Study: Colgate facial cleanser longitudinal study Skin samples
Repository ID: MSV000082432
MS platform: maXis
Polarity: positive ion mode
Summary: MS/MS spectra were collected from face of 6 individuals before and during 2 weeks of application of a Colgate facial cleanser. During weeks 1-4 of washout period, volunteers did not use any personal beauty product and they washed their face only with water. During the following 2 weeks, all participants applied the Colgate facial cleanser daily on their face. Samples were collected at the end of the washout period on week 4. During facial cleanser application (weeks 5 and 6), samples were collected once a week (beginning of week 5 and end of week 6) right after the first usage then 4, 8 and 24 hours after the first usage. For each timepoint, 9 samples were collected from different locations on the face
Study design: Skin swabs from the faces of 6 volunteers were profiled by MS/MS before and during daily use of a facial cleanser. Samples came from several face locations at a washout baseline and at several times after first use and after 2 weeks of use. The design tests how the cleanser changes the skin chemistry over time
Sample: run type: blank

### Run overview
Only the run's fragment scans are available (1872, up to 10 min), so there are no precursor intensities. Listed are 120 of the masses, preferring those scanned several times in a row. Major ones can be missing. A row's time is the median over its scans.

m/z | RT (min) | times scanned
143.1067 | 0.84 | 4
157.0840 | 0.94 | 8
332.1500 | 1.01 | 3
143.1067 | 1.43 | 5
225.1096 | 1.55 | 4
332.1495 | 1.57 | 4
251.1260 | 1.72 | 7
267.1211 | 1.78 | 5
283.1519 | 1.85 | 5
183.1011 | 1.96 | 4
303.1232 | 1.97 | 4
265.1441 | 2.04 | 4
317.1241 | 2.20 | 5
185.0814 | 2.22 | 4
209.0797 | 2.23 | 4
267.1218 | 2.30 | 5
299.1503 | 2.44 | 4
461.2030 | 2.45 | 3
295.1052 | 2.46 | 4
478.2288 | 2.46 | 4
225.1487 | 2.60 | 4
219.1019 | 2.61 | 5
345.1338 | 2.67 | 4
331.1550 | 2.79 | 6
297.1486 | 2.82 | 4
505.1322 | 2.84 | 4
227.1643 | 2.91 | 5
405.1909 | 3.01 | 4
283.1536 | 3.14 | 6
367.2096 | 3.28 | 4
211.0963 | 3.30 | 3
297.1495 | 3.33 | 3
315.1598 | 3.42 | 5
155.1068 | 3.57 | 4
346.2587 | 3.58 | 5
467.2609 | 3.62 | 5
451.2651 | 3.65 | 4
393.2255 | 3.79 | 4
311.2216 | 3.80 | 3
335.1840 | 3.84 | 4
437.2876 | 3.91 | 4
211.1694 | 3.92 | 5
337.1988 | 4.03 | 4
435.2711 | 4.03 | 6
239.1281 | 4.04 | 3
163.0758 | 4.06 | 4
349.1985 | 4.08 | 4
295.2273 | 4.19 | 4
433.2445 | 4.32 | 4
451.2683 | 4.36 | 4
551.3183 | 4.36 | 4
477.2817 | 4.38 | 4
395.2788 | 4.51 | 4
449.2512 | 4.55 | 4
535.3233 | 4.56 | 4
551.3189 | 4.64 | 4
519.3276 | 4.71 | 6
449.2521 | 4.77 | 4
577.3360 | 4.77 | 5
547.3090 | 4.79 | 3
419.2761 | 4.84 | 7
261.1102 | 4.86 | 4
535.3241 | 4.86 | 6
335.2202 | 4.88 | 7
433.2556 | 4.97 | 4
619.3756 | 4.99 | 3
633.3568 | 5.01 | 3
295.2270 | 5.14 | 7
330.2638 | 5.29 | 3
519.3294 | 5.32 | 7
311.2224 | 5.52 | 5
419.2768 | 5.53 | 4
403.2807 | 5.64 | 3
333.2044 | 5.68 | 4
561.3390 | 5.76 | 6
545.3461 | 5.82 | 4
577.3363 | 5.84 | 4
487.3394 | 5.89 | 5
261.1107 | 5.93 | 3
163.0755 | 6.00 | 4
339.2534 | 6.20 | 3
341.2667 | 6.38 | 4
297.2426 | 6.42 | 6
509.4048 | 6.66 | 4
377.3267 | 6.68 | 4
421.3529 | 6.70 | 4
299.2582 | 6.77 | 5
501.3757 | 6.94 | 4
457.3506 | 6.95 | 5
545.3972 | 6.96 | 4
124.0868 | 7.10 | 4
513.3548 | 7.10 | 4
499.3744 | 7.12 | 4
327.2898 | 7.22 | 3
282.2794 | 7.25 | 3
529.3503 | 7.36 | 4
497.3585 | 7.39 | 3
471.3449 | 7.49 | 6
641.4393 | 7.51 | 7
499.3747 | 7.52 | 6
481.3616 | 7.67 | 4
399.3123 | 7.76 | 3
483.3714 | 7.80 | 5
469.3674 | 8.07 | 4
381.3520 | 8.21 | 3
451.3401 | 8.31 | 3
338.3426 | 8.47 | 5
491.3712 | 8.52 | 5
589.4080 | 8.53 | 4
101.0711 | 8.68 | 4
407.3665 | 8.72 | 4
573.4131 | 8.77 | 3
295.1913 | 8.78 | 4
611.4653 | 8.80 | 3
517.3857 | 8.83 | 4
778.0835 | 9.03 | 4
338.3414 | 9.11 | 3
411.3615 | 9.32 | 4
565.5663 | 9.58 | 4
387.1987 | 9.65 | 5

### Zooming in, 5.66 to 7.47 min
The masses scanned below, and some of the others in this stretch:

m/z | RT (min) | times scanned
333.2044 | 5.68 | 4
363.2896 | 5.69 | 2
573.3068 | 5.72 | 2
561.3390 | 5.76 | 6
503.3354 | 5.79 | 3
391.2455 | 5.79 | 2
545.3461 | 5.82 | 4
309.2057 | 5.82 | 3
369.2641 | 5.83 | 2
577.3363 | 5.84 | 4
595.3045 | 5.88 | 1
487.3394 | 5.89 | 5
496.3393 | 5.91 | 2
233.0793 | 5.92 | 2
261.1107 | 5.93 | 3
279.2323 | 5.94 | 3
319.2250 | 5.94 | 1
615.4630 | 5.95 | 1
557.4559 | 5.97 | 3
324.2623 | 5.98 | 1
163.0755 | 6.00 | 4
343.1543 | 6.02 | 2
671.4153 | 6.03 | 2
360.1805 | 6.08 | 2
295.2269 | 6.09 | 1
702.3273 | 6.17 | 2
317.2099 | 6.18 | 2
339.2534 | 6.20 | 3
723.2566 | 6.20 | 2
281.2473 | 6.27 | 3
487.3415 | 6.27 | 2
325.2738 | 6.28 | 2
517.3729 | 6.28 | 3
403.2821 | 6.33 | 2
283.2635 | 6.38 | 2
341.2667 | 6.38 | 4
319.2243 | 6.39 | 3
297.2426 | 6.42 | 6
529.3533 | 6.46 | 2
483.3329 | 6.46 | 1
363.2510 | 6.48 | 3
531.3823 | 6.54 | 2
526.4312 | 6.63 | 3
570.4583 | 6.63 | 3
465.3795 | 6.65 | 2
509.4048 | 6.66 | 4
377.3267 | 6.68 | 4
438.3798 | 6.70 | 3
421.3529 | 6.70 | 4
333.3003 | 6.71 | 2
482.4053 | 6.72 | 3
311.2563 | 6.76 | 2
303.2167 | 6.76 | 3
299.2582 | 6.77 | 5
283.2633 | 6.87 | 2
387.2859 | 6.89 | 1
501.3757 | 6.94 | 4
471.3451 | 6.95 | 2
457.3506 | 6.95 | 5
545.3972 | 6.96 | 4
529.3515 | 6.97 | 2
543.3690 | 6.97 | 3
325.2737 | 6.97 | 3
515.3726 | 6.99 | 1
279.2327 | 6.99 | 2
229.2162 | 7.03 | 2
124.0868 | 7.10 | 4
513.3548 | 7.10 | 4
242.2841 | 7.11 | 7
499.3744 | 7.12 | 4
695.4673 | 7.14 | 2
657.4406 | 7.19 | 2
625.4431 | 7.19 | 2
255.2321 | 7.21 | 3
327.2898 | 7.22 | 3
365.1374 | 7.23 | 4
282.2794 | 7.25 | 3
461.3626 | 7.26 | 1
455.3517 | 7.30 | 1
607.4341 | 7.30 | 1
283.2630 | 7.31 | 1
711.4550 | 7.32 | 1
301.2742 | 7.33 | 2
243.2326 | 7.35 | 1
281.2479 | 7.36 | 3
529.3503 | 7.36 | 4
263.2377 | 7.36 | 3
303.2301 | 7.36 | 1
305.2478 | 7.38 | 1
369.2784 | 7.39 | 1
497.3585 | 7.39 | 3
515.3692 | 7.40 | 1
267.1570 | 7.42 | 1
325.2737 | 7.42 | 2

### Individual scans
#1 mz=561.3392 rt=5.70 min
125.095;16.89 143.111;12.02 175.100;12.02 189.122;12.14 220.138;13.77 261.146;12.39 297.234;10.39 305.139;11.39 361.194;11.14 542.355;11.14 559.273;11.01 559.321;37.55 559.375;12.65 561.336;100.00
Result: Formula: undetermined. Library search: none.

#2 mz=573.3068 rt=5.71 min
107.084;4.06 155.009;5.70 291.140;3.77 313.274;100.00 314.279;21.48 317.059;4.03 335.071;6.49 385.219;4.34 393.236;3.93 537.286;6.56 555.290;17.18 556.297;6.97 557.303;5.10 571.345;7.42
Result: Tentatively the lipid LPI 16:0 (C25H49O12P, [M+H]+). A better scan would help confirm this.

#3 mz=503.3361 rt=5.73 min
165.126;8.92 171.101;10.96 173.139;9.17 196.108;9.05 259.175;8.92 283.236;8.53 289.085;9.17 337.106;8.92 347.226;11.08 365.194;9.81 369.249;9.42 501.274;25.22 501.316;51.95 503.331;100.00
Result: Tentative composition C28H48NaO6+. A better scan would help confirm this.

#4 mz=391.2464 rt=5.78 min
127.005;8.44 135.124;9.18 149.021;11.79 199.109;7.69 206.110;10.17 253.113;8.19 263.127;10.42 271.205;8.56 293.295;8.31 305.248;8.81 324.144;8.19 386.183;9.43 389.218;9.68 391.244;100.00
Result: Mass differences fit C3H2O3 to 305.248. Tentative composition C21H36NaO5+. Another ion of the same compound would help confirm this.

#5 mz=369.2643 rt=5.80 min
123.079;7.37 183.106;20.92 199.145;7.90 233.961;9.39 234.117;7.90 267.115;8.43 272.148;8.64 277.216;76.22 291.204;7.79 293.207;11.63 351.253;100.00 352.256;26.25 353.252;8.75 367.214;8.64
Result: Mass differences fit H2O to 351.253. Fragment formulas: 351.253 C21H35O4+, 277.216 C18H29O2+, 123.079 C8H11O+. Tentative composition C21H37O5+.

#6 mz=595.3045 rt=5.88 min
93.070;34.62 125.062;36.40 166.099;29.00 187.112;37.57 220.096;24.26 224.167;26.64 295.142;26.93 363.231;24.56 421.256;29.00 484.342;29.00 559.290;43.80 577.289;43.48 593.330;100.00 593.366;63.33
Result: By mass alone: 93.070 C7H9+. Formula: undetermined. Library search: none.

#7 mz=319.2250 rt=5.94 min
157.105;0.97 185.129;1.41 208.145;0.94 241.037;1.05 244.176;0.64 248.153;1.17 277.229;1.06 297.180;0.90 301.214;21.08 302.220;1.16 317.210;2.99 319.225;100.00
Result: Ion C20H31O3+, likely [M+H]+ of C20H30O3; structure open.

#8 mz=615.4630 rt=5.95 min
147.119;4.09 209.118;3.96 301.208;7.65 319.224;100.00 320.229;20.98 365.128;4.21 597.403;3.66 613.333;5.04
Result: Composition C36H64NaO6+; not identified further.

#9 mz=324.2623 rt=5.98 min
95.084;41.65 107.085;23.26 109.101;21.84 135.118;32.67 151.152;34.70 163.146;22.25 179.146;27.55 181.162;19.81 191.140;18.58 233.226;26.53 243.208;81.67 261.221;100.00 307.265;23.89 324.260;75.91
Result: By mass alone: 109.101 C8H13+. Formula: undetermined. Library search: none.

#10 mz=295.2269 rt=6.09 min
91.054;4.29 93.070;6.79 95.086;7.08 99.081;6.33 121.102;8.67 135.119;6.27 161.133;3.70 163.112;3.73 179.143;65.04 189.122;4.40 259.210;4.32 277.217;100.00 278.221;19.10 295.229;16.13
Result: Losses: H2O (water) to 277.217. [M+H]+ of C18H30O3. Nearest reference: FA 18:3;O; the fit is partial. Only the carbons, unsaturation and extra oxygens of the chain are known. (fatty acid)

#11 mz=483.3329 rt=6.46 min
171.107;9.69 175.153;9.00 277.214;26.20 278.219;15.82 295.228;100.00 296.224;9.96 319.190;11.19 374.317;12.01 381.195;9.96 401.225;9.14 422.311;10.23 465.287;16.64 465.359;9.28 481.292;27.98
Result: Formula: undetermined. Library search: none.

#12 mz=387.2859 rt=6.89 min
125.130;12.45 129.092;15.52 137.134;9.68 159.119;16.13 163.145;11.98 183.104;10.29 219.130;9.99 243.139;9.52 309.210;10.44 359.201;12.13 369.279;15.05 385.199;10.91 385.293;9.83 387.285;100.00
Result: By mass alone: 129.092 C7H13O2+. Formula: undetermined. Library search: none.

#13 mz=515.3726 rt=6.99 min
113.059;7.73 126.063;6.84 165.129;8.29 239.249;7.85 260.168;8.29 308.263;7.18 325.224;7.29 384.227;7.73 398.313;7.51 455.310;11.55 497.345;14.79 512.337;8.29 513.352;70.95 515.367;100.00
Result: Formula: undetermined. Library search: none.

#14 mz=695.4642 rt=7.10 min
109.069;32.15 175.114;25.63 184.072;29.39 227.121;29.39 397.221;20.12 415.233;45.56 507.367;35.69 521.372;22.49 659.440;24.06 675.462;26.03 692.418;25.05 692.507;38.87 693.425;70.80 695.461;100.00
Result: Mass differences fit HF to 675.462, 2 H2O to 659.440. Formula: undetermined. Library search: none.

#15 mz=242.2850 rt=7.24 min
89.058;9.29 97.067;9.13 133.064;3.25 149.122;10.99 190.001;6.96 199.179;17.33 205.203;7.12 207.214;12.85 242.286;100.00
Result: Composition C16H36N+; not identified further. A better scan would help confirm this.

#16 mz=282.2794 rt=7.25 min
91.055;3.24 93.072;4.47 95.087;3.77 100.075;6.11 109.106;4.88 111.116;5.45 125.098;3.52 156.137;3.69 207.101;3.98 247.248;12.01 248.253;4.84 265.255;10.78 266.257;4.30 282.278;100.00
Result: Mass differences fit NH3 to 265.255. Fragments: 111.116 C8H15+, 100.075 C5H10NO+. Composition C18H36NO+; not identified further.

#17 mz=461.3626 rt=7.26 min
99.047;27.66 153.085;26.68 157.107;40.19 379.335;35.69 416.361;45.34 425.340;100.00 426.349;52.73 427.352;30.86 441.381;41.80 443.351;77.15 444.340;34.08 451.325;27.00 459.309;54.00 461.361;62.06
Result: Mass differences fit H2O to 443.351, 2 H2O to 425.340. Fragment formulas: 443.351 C29H47O3+, 425.340 C29H45O2+, 379.335 C28H43+. Tentative composition C29H49O4+. Some main peaks are unassigned, so the spectrum may be mixed.

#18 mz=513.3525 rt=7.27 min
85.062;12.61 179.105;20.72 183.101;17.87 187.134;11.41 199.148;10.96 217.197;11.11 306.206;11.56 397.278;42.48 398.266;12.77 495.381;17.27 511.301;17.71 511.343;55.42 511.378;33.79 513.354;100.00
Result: Tentative composition C30H50NaO5+. A better scan would help confirm this.

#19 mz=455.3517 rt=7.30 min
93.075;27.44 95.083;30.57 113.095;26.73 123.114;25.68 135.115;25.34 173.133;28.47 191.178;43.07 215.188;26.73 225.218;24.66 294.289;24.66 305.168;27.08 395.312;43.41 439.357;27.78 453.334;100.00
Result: By mass alone: 173.133 C13H17+. Formula: undetermined. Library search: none.

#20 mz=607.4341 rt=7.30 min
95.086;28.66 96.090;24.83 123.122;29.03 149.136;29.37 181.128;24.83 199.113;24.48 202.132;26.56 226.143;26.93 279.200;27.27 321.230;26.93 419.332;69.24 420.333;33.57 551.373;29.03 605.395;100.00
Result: Mass differences fit C4H8 to 551.373. By mass alone: 95.086 C7H11+. Formula: undetermined. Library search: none.

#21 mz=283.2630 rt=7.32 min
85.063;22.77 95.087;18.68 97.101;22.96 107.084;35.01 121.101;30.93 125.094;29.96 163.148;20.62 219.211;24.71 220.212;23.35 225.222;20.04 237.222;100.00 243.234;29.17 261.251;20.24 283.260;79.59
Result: Mass differences fit C2H6O to 237.222. By mass alone: 97.101 C7H13+. Formula: undetermined. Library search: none.

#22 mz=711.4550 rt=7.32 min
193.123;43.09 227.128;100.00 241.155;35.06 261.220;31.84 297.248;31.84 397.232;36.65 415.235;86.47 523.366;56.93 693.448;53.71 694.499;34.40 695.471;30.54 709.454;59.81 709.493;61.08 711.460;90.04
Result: Mass differences fit H2O to 693.448. Formula: undetermined. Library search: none.

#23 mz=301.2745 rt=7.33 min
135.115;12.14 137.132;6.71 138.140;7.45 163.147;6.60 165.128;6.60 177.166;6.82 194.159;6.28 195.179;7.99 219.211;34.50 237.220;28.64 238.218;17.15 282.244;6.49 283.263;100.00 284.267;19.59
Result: Mass differences fit H2O to 283.263. Assigned product ions: 283.263 C18H35O2+, 237.220 C16H29O+, 219.211 C16H27+. Tentative composition C18H37O3+.
Structure candidates for C18H36O3 [M+H]+, most likely first: 23% 2-hydroxyoctadecanoate, CCCCCCCCCCCCCCCCC(O)C(=O)O | 4% 9-hydroxy-octadecanoate, CCCCCCCCCC(O)CCCCCCCC(=O)O | 3% 2-Hydroxyethyl palmitate, CCCCCCCCCCCCCCCC(=O)OCCO | 70% something else

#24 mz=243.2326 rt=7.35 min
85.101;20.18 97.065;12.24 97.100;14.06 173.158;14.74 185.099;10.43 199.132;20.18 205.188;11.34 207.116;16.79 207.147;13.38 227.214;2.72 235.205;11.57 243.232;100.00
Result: Tentative composition C15H31O2+.

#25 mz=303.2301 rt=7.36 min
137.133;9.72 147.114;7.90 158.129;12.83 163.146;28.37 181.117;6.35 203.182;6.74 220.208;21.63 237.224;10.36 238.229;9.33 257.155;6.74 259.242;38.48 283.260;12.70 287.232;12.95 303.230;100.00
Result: Mass differences fit CO2 to 259.242. Tentative composition C20H31O2+. A better scan would help confirm this.

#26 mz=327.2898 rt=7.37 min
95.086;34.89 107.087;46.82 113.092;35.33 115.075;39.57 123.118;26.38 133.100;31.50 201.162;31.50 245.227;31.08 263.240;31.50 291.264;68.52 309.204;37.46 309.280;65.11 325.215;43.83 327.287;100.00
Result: Mass differences fit H2O to 309.280. Fragments: 309.280 C20H37O2+, 115.075 C6H11O2+, 95.086 C7H11+. Tentative composition C20H39O3+.

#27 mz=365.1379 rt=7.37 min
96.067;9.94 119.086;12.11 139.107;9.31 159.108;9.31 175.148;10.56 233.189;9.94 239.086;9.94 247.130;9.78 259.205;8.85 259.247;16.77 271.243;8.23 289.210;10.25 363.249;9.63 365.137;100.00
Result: Tentative composition C20H22NaO5+. Another ion of the same compound would help confirm this.

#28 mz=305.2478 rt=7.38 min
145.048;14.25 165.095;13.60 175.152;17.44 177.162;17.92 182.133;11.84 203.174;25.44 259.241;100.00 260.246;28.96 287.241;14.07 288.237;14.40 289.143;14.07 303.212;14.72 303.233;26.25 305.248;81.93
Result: Mass differences fit CH2O2 to 259.241. Composition C20H33O2+; not identified further.

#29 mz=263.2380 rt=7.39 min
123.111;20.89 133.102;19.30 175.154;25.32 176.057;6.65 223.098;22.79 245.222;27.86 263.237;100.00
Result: Composition C18H31O+; not identified further. A better scan would help confirm this.

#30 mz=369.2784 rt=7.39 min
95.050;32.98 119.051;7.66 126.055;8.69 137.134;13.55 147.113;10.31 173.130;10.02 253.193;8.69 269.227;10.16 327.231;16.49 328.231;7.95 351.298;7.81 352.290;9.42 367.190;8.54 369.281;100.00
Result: Mass differences fit C3H6 to 327.231. Assigned product ions: 327.231 C22H31O2+, 95.050 C6H7O+. Tentative composition C25H37O2+.

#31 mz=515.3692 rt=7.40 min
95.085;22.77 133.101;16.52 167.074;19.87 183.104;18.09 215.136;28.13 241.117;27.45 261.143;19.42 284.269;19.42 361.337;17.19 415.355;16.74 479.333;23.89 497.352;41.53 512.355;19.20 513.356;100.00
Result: Tentative composition C30H52NaO5+. This spectrum alone may not be enough to confirm it.

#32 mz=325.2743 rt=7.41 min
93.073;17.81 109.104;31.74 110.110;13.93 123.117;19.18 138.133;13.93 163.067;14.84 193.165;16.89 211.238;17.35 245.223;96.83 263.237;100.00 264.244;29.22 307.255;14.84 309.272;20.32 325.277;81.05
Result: By mass alone: 123.117 C9H15+. Formula: undetermined. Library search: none.

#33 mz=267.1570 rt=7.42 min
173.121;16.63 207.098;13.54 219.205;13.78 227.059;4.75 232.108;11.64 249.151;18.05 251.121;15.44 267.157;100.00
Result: Tentative composition C13H24NaO4+. A better scan would help confirm this.

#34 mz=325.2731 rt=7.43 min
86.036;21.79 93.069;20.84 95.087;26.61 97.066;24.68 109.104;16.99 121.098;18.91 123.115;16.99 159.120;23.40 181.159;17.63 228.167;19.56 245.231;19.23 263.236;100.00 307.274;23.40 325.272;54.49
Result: Fragment formulas: 263.236 C18H31O+, 181.159 C12H21O+, 97.066 C6H9O+, 95.087 C7H11+, 93.069 C7H9+. Ion C20H37O3+, likely [M+H]+ of C20H36O3; structure open.

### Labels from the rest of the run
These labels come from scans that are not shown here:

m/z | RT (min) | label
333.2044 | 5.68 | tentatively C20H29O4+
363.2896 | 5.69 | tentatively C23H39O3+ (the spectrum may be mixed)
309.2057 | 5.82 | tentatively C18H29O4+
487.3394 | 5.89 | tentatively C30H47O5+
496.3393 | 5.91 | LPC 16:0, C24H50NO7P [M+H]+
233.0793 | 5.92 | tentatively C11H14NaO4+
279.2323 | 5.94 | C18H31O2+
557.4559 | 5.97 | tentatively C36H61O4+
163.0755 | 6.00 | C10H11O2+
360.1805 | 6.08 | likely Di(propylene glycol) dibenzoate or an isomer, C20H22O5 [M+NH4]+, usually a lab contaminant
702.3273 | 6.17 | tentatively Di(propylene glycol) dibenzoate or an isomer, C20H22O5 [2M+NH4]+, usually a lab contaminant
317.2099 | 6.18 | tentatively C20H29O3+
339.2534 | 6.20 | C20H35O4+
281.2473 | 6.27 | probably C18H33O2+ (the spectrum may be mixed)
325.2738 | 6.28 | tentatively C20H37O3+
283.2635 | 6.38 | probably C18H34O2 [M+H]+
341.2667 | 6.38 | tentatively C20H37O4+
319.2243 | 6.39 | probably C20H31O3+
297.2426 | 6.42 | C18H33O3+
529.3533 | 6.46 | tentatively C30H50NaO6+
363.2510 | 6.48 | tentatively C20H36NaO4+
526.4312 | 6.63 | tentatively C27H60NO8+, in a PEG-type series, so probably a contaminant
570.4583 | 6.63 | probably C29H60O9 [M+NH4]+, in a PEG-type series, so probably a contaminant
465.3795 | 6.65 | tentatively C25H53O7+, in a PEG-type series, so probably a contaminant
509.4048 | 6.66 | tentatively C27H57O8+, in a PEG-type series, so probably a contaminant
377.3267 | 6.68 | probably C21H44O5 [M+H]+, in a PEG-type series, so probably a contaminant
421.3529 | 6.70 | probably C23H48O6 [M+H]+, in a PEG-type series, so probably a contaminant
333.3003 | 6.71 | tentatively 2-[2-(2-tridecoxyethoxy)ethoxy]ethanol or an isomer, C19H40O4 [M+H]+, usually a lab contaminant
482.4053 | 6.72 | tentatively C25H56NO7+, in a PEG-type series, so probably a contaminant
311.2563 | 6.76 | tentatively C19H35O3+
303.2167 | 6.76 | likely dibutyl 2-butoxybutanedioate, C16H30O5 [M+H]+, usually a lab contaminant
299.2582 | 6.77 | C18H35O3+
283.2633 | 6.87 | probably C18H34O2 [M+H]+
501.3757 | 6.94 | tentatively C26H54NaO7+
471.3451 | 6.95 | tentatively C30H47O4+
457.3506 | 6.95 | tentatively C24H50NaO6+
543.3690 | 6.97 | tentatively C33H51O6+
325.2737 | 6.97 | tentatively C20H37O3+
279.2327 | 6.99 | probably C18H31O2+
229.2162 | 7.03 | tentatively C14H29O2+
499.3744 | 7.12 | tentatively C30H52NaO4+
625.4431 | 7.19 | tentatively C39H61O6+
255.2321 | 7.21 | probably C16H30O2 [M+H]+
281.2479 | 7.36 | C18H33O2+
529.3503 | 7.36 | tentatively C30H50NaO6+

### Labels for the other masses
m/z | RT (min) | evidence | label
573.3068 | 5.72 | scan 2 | tentatively LPI 16:0, C25H49O12P [M+H]+
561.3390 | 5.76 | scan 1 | unknown
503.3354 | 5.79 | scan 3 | tentatively C28H48NaO6+
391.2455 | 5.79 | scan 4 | tentatively C21H36NaO5+
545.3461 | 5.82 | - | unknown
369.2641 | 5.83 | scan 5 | tentatively C21H37O5+
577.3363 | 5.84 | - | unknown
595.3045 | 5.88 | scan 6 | unknown
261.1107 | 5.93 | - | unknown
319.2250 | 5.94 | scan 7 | probably C20H30O3 [M+H]+
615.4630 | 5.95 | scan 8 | C36H64NaO6+
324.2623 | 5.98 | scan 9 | unknown
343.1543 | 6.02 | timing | probably [M+H]+ of the molecule that gives 360.1805 (likely Di(propylene glycol) dibenzoate or an isomer), usually a lab contaminant
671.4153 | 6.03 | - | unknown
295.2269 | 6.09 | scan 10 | tentatively FA 18:3;O or an isomer, C18H30O3 [M+H]+
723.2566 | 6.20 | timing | probably [2M+K]+ of the molecule that gives 702.3273 (tentatively Di(propylene glycol) dibenzoate or an isomer), usually a lab contaminant
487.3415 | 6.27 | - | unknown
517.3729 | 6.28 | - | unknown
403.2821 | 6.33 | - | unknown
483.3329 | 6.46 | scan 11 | unknown
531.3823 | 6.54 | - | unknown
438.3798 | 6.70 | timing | probably [M+NH4]+ of the molecule that gives 421.3529 (C23H48O6), in a PEG-type series, so probably a contaminant
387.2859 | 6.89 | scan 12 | unknown
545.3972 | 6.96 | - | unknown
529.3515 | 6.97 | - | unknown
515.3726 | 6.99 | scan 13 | unknown
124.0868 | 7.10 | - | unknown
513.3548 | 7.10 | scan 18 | tentatively C30H50NaO5+
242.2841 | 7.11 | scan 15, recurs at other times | probably C16H36N+ (perhaps background, or a peak's tail)
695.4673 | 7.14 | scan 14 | unknown
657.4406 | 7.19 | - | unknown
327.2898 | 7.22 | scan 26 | tentatively C20H39O3+
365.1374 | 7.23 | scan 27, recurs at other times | tentatively C20H22NaO5+ (perhaps background, or a peak's tail)
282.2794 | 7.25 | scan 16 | probably C18H36NO+
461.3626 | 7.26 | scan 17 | tentatively C29H49O4+ (the spectrum may be mixed)
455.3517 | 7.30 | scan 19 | unknown
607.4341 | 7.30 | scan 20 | unknown
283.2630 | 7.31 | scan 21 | unknown
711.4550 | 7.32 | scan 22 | unknown
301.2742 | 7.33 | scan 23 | tentatively C18H37O3+
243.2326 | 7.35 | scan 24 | tentatively C15H31O2+
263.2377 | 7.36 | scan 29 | probably C18H31O+
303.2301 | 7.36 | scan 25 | tentatively C20H31O2+
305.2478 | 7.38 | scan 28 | probably C20H33O2+
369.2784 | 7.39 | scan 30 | tentatively C25H37O2+
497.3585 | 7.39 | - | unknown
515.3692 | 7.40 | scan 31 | tentatively C30H52NaO5+
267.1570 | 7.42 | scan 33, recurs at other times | tentatively C13H24NaO4+ (perhaps background, or a peak's tail)
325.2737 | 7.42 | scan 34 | probably C20H36O3 [M+H]+

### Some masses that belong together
- At 6.08 min, 2 masses probably come from one molecule, likely Di(propylene glycol) dibenzoate or an isomer (C20H22O5), usually a lab contaminant: 360.1805 [M+NH4]+ and 343.1543 [M+H]+.
- At 6.17 min, 2 masses probably come from one molecule, tentatively Di(propylene glycol) dibenzoate or an isomer (C20H22O5), usually a lab contaminant: 702.3273 [2M+NH4]+ and 723.2566 [2M+K]+.
- At 6.70 min, 2 masses probably come from one molecule, C23H48O6, in a PEG-type series, so probably a contaminant: 421.3529 [M+H]+ and 438.3798 [M+NH4]+.